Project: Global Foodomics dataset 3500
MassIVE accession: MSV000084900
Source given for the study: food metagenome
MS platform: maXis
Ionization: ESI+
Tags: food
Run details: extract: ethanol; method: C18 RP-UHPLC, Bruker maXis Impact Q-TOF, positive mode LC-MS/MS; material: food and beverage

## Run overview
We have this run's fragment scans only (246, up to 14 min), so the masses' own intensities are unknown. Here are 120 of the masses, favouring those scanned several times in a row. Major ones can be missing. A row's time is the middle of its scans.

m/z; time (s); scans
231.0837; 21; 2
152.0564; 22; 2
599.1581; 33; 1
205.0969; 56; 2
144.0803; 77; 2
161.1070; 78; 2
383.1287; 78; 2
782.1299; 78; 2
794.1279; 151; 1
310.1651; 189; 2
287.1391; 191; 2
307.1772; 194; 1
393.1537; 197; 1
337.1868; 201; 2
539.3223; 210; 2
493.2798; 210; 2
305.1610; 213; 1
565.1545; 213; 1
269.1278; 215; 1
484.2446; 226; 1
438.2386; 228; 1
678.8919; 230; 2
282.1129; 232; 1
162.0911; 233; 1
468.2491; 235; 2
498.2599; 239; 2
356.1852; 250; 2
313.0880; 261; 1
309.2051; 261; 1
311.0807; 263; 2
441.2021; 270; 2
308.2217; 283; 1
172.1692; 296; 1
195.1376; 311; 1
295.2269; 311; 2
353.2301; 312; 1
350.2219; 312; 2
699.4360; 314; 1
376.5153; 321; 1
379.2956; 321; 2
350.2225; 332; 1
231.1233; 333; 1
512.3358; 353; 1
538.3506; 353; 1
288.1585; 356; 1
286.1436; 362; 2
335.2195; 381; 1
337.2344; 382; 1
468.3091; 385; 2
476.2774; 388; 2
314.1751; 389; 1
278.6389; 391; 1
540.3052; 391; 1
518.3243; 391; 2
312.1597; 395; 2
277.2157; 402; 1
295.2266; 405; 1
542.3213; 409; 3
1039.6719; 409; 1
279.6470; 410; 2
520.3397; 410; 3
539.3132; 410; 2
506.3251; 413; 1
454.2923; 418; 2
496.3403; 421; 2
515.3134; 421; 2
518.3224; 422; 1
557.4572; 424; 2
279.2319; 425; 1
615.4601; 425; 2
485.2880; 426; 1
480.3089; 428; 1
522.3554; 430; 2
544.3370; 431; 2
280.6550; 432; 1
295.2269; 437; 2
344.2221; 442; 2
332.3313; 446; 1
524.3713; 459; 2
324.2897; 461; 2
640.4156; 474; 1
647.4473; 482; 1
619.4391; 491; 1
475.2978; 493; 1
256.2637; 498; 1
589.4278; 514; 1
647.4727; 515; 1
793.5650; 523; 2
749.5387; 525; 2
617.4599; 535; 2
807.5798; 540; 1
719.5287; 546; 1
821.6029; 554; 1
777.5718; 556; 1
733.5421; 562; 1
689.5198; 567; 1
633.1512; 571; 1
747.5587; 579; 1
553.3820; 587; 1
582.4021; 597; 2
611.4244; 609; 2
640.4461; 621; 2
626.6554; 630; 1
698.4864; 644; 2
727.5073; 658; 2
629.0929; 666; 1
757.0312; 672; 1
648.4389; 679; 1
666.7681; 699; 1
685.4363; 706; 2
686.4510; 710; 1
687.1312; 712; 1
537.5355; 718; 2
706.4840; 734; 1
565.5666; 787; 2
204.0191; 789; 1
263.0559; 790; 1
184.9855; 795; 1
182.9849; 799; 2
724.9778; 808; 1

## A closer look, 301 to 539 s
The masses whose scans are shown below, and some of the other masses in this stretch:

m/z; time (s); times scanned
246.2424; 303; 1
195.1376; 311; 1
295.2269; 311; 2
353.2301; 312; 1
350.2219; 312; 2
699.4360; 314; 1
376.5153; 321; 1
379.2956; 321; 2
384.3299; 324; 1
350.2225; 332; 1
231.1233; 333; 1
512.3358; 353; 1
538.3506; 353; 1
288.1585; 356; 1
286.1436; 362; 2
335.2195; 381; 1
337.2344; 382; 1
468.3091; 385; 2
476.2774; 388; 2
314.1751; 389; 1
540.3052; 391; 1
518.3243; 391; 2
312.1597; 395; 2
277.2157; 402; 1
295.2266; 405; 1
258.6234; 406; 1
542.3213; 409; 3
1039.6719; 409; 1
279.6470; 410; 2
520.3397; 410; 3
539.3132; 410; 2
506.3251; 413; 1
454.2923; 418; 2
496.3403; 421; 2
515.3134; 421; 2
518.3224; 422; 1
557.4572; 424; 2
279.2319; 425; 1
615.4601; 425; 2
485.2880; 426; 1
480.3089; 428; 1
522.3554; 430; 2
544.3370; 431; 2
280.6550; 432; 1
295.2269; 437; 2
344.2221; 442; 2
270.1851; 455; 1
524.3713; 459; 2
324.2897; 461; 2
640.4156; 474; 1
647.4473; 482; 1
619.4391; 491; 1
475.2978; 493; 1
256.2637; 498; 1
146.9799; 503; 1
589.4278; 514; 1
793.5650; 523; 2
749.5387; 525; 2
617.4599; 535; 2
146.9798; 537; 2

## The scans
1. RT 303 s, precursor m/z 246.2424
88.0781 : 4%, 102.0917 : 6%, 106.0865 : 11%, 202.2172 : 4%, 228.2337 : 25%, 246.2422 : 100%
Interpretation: Ion formula C14H32NO2+; adduct and structure open.

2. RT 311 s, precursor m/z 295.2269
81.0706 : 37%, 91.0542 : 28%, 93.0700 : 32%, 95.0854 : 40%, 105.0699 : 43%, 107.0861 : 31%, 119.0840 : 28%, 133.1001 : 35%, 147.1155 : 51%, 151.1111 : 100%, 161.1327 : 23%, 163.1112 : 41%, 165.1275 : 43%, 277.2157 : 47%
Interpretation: Tentatively the lipid FA 18:3;O (C18H30O3, [M+H]+). This scan alone may not settle the call.
Peaks:
  81.0706 C6H9+
  91.0542 C7H7+
  93.0700 C7H9+
  95.0854 C7H11+
  105.0699 C8H9+ (C10H22O3 lost)
  107.0861 C8H11+ (C10H20O3 lost)
  133.1001 C10H13+ (C8H18O3 lost)
  151.1111 C10H15O+ (C8H16O2 lost)
  161.1327 C12H17+ (C6H14O3 lost)
  163.1112 C11H15O+ (C7H16O2 lost)
  165.1275 C11H17O+ (C7H14O2 lost)
  277.2157 C18H29O2+ (H2O lost)

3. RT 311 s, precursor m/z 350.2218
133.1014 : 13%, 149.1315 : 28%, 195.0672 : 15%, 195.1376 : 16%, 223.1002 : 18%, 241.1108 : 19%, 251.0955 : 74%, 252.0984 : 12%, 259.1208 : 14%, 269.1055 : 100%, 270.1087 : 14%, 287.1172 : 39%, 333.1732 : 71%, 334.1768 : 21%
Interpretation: Low-mass fragments fit 133.1014 C10H13+. No confident formula. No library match.

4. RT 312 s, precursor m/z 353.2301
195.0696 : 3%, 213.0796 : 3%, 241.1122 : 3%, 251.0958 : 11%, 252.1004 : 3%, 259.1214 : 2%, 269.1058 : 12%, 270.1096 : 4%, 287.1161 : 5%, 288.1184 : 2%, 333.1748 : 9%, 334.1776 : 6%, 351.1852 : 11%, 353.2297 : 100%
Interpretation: Best ion formula, uncertain: C18H34NaO5+.

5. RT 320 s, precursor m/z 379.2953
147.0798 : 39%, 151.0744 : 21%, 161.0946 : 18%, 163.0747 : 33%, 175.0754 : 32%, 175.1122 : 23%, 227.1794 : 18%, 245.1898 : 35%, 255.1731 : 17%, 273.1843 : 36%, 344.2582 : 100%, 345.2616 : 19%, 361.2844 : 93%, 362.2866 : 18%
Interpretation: Likely formula C22H38N2O3 ([M+H]+, ion C22H39N2O3+).
Peaks:
  147.0798 C10H11O+
  151.0744 C9H11O2+
  163.0747 C10H11O2+
  175.0754 C11H11O2+
  175.1122 C12H15O+
  245.1898 C17H25O+ (C5H14N2O2 lost)
  344.2582 C22H34NO2+ (H2O + NH3 lost)
  361.2844 C22H37N2O2+ (H2O lost)

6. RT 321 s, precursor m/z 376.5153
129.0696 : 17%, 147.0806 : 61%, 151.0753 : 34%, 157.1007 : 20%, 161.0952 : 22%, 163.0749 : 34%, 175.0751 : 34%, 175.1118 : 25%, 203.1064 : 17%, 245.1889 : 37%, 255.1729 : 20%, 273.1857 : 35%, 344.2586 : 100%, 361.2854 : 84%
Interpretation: Low-mass fragments fit 157.1007 C12H13+, 129.0696 C10H9+. No confident formula. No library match.

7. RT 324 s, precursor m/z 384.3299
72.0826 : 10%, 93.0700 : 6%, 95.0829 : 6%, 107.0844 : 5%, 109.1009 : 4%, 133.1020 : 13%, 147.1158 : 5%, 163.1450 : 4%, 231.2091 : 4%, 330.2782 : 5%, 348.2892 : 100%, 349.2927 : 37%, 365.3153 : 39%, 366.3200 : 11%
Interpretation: Best ion formula, uncertain: C22H43N2O3+. The selected precursor is its M+1 isotope peak.

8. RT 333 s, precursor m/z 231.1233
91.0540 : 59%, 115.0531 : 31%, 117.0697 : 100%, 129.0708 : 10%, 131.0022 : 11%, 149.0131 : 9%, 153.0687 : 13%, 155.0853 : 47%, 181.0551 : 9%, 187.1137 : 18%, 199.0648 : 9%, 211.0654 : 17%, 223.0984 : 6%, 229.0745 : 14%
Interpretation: Low-mass fragments fit 155.0853 C12H11+. No confident formula. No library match.

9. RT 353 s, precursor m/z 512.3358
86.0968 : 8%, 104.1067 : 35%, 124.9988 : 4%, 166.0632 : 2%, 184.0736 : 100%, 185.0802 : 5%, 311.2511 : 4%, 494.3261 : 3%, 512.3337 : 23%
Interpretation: Tentatively the lipid LPC 16:0;O (C24H50NO8P, [M+H]+).
Peaks:
  86.0968 C5H12N+
  104.1067 C5H14NO+
  184.0736 C5H15NO4P+
  185.0802 C9H13O4+
  512.3337 C24H51NO8P+ precursor

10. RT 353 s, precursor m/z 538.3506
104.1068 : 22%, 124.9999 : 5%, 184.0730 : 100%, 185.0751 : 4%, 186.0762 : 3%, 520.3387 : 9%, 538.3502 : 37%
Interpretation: Probably LPC 18:1;O, C26H52NO8P, as [M+H]+.
Peaks:
  104.1068 C5H14NO+
  124.9999 C2H6O4P+
  184.0730 C5H15NO4P+
  520.3387 C26H51NO7P+ (H2O lost)
  538.3502 C26H53NO8P+ precursor

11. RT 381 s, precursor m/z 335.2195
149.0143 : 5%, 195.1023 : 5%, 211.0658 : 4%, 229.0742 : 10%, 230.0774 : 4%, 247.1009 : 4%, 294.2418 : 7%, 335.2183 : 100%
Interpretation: Best ion formula, uncertain: C18H32NaO4+. This scan alone may not settle the call.

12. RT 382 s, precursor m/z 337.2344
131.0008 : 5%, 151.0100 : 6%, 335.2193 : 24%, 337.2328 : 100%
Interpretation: Best ion formula, uncertain: C18H34NaO4+.

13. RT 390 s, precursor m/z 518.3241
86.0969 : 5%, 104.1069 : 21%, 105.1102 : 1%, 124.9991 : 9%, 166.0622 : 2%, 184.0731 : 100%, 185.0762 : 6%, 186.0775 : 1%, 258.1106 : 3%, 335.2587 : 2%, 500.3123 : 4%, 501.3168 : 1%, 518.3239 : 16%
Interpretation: LPC 18:3, C26H48NO7P, [M+H]+; lysophosphatidylcholine by its class-specific fragments. Double-bond position and branching are not determined.
Peaks:
  86.0969 C5H12N+
  104.1069 C5H14NO+
  124.9991 C2H6O4P+
  184.0731 C5H15NO4P+
  518.3239 C26H49NO7P+ precursor

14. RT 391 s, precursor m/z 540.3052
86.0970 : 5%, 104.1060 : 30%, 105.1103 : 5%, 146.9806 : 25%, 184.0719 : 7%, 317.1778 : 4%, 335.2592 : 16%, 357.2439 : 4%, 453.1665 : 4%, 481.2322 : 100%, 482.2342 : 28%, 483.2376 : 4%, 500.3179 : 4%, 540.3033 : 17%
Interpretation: Comes out with scan 13, and together they fit one molecule, C26H48NO7P, as [M+H]+ there and [M+Na]+ here. Probably LPC 18:3, C26H48NO7P, as [M+Na]+. This scan alone may not settle the call.
Peaks:
  86.0970 C5H12N+
  104.1060 C5H14NO+
  481.2322 C23H39NaO7P+ (C3H9N lost)
  540.3033 C26H48NNaO7P+ precursor

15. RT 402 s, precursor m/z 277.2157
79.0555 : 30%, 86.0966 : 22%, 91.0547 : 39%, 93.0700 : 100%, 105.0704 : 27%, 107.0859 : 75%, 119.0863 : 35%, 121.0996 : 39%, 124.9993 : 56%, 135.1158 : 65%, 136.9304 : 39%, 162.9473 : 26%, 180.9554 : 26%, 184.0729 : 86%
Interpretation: Low-mass fragments fit 107.0859 C8H11+, 105.0704 C8H9+, 93.0700 C7H9+, 91.0547 C7H7+, 86.0966 C5H12N+. No confident formula. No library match.

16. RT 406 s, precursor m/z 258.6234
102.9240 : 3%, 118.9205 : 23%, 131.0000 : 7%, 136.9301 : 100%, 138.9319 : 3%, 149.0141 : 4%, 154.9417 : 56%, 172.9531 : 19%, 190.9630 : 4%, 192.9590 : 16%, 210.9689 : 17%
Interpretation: Reads as inorganic or metal-containing ion.

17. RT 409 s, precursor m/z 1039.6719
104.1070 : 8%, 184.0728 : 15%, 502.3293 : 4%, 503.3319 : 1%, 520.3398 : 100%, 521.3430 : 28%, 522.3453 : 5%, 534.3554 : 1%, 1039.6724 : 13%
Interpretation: Best ion formula, uncertain: C52H101N2O14P2+. Some main peaks are unassigned, so the spectrum may be mixed.

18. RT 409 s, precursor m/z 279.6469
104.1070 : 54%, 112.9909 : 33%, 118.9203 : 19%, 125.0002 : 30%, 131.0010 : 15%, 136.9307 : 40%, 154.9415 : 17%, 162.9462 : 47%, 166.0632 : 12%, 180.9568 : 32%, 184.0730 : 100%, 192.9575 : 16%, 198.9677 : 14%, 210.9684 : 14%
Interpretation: Reads as inorganic or metal-containing ion. This scan alone may not settle the call.

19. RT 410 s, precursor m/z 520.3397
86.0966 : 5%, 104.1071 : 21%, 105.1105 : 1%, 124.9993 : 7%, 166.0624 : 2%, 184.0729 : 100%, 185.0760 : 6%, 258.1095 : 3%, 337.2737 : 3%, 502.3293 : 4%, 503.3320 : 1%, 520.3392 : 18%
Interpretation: lysophosphatidylcholine; LPC 18:2; C26H50NO7P; [M+H]+.
Peaks:
  86.0966 C5H12N+
  104.1071 C5H14NO+
  124.9993 C2H6O4P+
  184.0729 C5H15NO4P+
  502.3293 C26H49NO6P+ (H2O lost)
  520.3392 C26H51NO7P+ precursor

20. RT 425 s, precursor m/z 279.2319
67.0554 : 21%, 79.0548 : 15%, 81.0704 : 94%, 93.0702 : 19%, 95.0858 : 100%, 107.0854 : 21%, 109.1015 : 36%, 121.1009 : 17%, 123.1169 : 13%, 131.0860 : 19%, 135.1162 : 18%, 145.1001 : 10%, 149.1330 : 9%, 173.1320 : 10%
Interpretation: Probably FA 18:3, C18H30O2, as [M+H]+.
Peaks:
  79.0548 C6H7+
  81.0704 C6H9+ (C12H22O2 lost)
  93.0702 C7H9+ (C11H22O2 lost)
  95.0858 C7H11+ (C11H20O2 lost)
  107.0854 C8H11+ (C10H20O2 lost)
  109.1015 C8H13+ (C10H18O2 lost)
  121.1009 C9H13+ (C9H18O2 lost)
  123.1169 C9H15+ (C9H16O2 lost)
  131.0860 C10H11+
  135.1162 C10H15+ (C8H16O2 lost)
  145.1001 C11H13+
  149.1330 C11H17+ (C7H14O2 lost)

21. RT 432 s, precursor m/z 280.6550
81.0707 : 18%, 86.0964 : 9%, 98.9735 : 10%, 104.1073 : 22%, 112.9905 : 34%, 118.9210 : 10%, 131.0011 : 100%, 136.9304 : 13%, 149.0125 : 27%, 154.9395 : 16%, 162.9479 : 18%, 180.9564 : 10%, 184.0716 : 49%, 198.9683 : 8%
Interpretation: Reads as inorganic or metal-containing ion. This scan alone may not settle the call.

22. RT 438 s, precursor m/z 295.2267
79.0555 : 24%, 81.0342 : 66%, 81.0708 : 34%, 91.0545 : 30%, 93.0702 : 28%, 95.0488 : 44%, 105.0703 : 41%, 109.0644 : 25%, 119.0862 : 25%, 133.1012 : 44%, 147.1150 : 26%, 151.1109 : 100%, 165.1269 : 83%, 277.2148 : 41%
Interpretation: Tentatively the lipid FA 18:3;O (C18H30O3, [M+H]+).
Peaks:
  81.0342 C5H5O+
  81.0708 C6H9+
  91.0545 C7H7+
  93.0702 C7H9+
  95.0488 C6H7O+
  105.0703 C8H9+ (C10H22O3 lost)
  109.0644 C7H9O+ (C11H22O2 lost)
  119.0862 C9H11+ (C9H20O3 lost)
  133.1012 C10H13+ (C8H18O3 lost)
  151.1109 C10H15O+ (C8H16O2 lost)
  165.1269 C11H17O+ (C7H14O2 lost)

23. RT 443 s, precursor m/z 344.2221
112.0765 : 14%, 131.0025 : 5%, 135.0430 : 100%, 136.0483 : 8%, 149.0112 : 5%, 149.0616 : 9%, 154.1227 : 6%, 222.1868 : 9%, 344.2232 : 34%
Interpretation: [M+H]+ of C21H29NO3; best candidate, uncertain: Piperolein B, O=C(CCCCCCC=Cc1ccc2c(c1)OCO2)N1CCCCC1. Class: Benzodioxoles. This scan alone may not settle the call.
Candidates for C21H29NO3 [M+H]+, with the chance of each:
  Piperolein B, O=C(CCCCCCC=Cc1ccc2c(c1)OCO2)N1CCCCC1, p=0.53
  none of these, p=0.47
Peaks:
  112.0765 C6H10NO+
  135.0430 C8H7O2+
  154.1227 C9H16NO+ (C12H14O2 lost)
  344.2232 C21H30NO3+ precursor

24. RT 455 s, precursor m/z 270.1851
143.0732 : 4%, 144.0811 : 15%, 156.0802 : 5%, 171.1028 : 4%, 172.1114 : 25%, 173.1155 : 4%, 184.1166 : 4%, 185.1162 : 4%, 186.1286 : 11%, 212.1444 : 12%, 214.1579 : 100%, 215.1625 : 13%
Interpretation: Likely formula C18H23NO ([M+H]+, ion C18H24NO+).
Peaks:
  144.0811 C10H10N+ (C8H14O lost)
  156.0802 C11H10N+ (C7H14O lost)
  172.1114 C12H14N+ (C6H10O lost)
  214.1579 C15H20N+ (C3H4O lost)

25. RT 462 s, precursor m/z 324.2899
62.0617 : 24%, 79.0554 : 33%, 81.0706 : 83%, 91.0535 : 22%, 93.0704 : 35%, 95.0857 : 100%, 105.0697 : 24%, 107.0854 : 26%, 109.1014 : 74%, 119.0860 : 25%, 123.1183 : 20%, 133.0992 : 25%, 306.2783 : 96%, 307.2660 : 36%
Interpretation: Likely formula C20H37NO2 ([M+H]+, ion C20H38NO2+).
Peaks:
  81.0706 C6H9+
  91.0535 C7H7+
  93.0704 C7H9+
  95.0857 C7H11+
  105.0697 C8H9+
  107.0854 C8H11+
  109.1014 C8H13+
  119.0860 C9H11+
  306.2783 C20H36NO+ (H2O lost)

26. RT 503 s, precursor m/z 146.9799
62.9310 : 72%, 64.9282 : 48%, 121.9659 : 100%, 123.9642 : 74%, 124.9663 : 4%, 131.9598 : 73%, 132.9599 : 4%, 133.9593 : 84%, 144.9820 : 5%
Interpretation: Reads as inorganic or metal-containing ion.

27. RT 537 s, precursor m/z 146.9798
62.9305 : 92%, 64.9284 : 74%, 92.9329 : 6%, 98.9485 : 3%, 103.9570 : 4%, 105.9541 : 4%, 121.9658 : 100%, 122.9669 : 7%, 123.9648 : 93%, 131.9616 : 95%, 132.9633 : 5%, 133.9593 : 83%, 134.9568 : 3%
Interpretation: Reads as inorganic or metal-containing ion.

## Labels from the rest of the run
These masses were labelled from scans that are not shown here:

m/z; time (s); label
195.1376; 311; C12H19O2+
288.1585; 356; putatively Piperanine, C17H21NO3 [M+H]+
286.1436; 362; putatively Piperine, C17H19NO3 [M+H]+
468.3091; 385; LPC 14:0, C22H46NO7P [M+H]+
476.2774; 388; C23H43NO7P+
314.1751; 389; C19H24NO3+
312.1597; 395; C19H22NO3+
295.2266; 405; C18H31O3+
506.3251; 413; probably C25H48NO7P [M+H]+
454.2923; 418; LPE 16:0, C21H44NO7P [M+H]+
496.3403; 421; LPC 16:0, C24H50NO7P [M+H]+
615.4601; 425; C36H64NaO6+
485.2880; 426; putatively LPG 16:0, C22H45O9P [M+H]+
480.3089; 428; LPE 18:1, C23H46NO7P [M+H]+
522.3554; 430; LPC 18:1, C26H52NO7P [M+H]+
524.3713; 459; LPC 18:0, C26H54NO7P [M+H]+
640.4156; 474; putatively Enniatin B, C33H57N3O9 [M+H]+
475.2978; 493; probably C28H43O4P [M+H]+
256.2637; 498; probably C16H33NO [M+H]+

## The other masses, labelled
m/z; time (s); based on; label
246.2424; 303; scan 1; probably C14H32NO2+
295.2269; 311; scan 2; tentatively FA 18:3;O, C18H30O3 [M+H]+
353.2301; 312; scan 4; tentatively C18H34NaO5+
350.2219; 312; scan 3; unknown
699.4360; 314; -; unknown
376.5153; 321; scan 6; unknown
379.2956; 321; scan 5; probably C22H38N2O3 [M+H]+
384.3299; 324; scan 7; perhaps an isotope peak of C22H43N2O3+
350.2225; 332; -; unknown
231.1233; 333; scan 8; unknown
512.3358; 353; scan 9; tentatively LPC 16:0;O, C24H50NO8P [M+H]+
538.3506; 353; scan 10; likely LPC 18:1;O, C26H52NO8P [M+H]+
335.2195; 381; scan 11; tentatively C18H32NaO4+
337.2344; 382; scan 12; tentatively C18H34NaO4+
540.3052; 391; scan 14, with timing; probably [M+Na]+ of the molecule that gives 518.3243 (LPC 18:3)
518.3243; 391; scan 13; LPC 18:3, C26H48NO7P [M+H]+
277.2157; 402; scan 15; unknown
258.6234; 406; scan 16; probably an inorganic or metal-containing ion
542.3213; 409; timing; probably [M+Na]+ of the molecule that gives 520.3397 (LPC 18:2)
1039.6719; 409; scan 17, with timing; probably [2M+H]+ of the molecule that gives 520.3397 (LPC 18:2)
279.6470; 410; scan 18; probably an inorganic or metal-containing ion
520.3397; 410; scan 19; LPC 18:2, C26H50NO7P [M+H]+
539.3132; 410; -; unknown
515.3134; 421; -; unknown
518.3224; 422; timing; probably [M+Na]+ of the molecule that gives 496.3403 (LPC 16:0)
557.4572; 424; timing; probably [2M+H]+ of the molecule that gives 279.2319 (likely FA 18:3)
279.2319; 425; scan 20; likely FA 18:3, C18H30O2 [M+H]+
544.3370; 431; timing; probably [M+Na]+ of the molecule that gives 522.3554 (LPC 18:1)
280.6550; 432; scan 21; probably an inorganic or metal-containing ion
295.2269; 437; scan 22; tentatively FA 18:3;O, C18H30O3 [M+H]+
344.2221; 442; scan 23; tentatively Piperolein B, C21H29NO3 [M+H]+
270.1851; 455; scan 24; probably C18H23NO [M+H]+
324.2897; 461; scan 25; probably C20H37NO2 [M+H]+
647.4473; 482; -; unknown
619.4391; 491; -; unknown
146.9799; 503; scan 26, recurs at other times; probably an inorganic or metal-containing ion (perhaps background, or a peak's tail)
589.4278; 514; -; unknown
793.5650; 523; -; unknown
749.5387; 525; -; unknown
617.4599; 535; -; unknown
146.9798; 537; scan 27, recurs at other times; probably an inorganic or metal-containing ion (perhaps background, or a peak's tail)

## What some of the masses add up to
- At 391 s, 2 masses probably come from one molecule, LPC 18:3 (C26H48NO7P): 518.3243 [M+H]+ and 540.3052 [M+Na]+.
- At 410 s, 3 masses probably come from one molecule, LPC 18:2 (C26H50NO7P): 520.3397 [M+H]+, 542.3213 [M+Na]+ and 1039.6719 [2M+H]+.
- At 421 s, 2 masses probably come from one molecule, LPC 16:0 (C24H50NO7P): 496.3403 [M+H]+ and 518.3224 [M+Na]+.
- At 425 s, 2 masses probably come from one molecule, likely FA 18:3 (C18H30O2): 279.2319 [M+H]+ and 557.4572 [2M+H]+.
- At 430 s, 2 masses probably come from one molecule, LPC 18:1 (C26H52NO7P): 522.3554 [M+H]+ and 544.3370 [M+Na]+.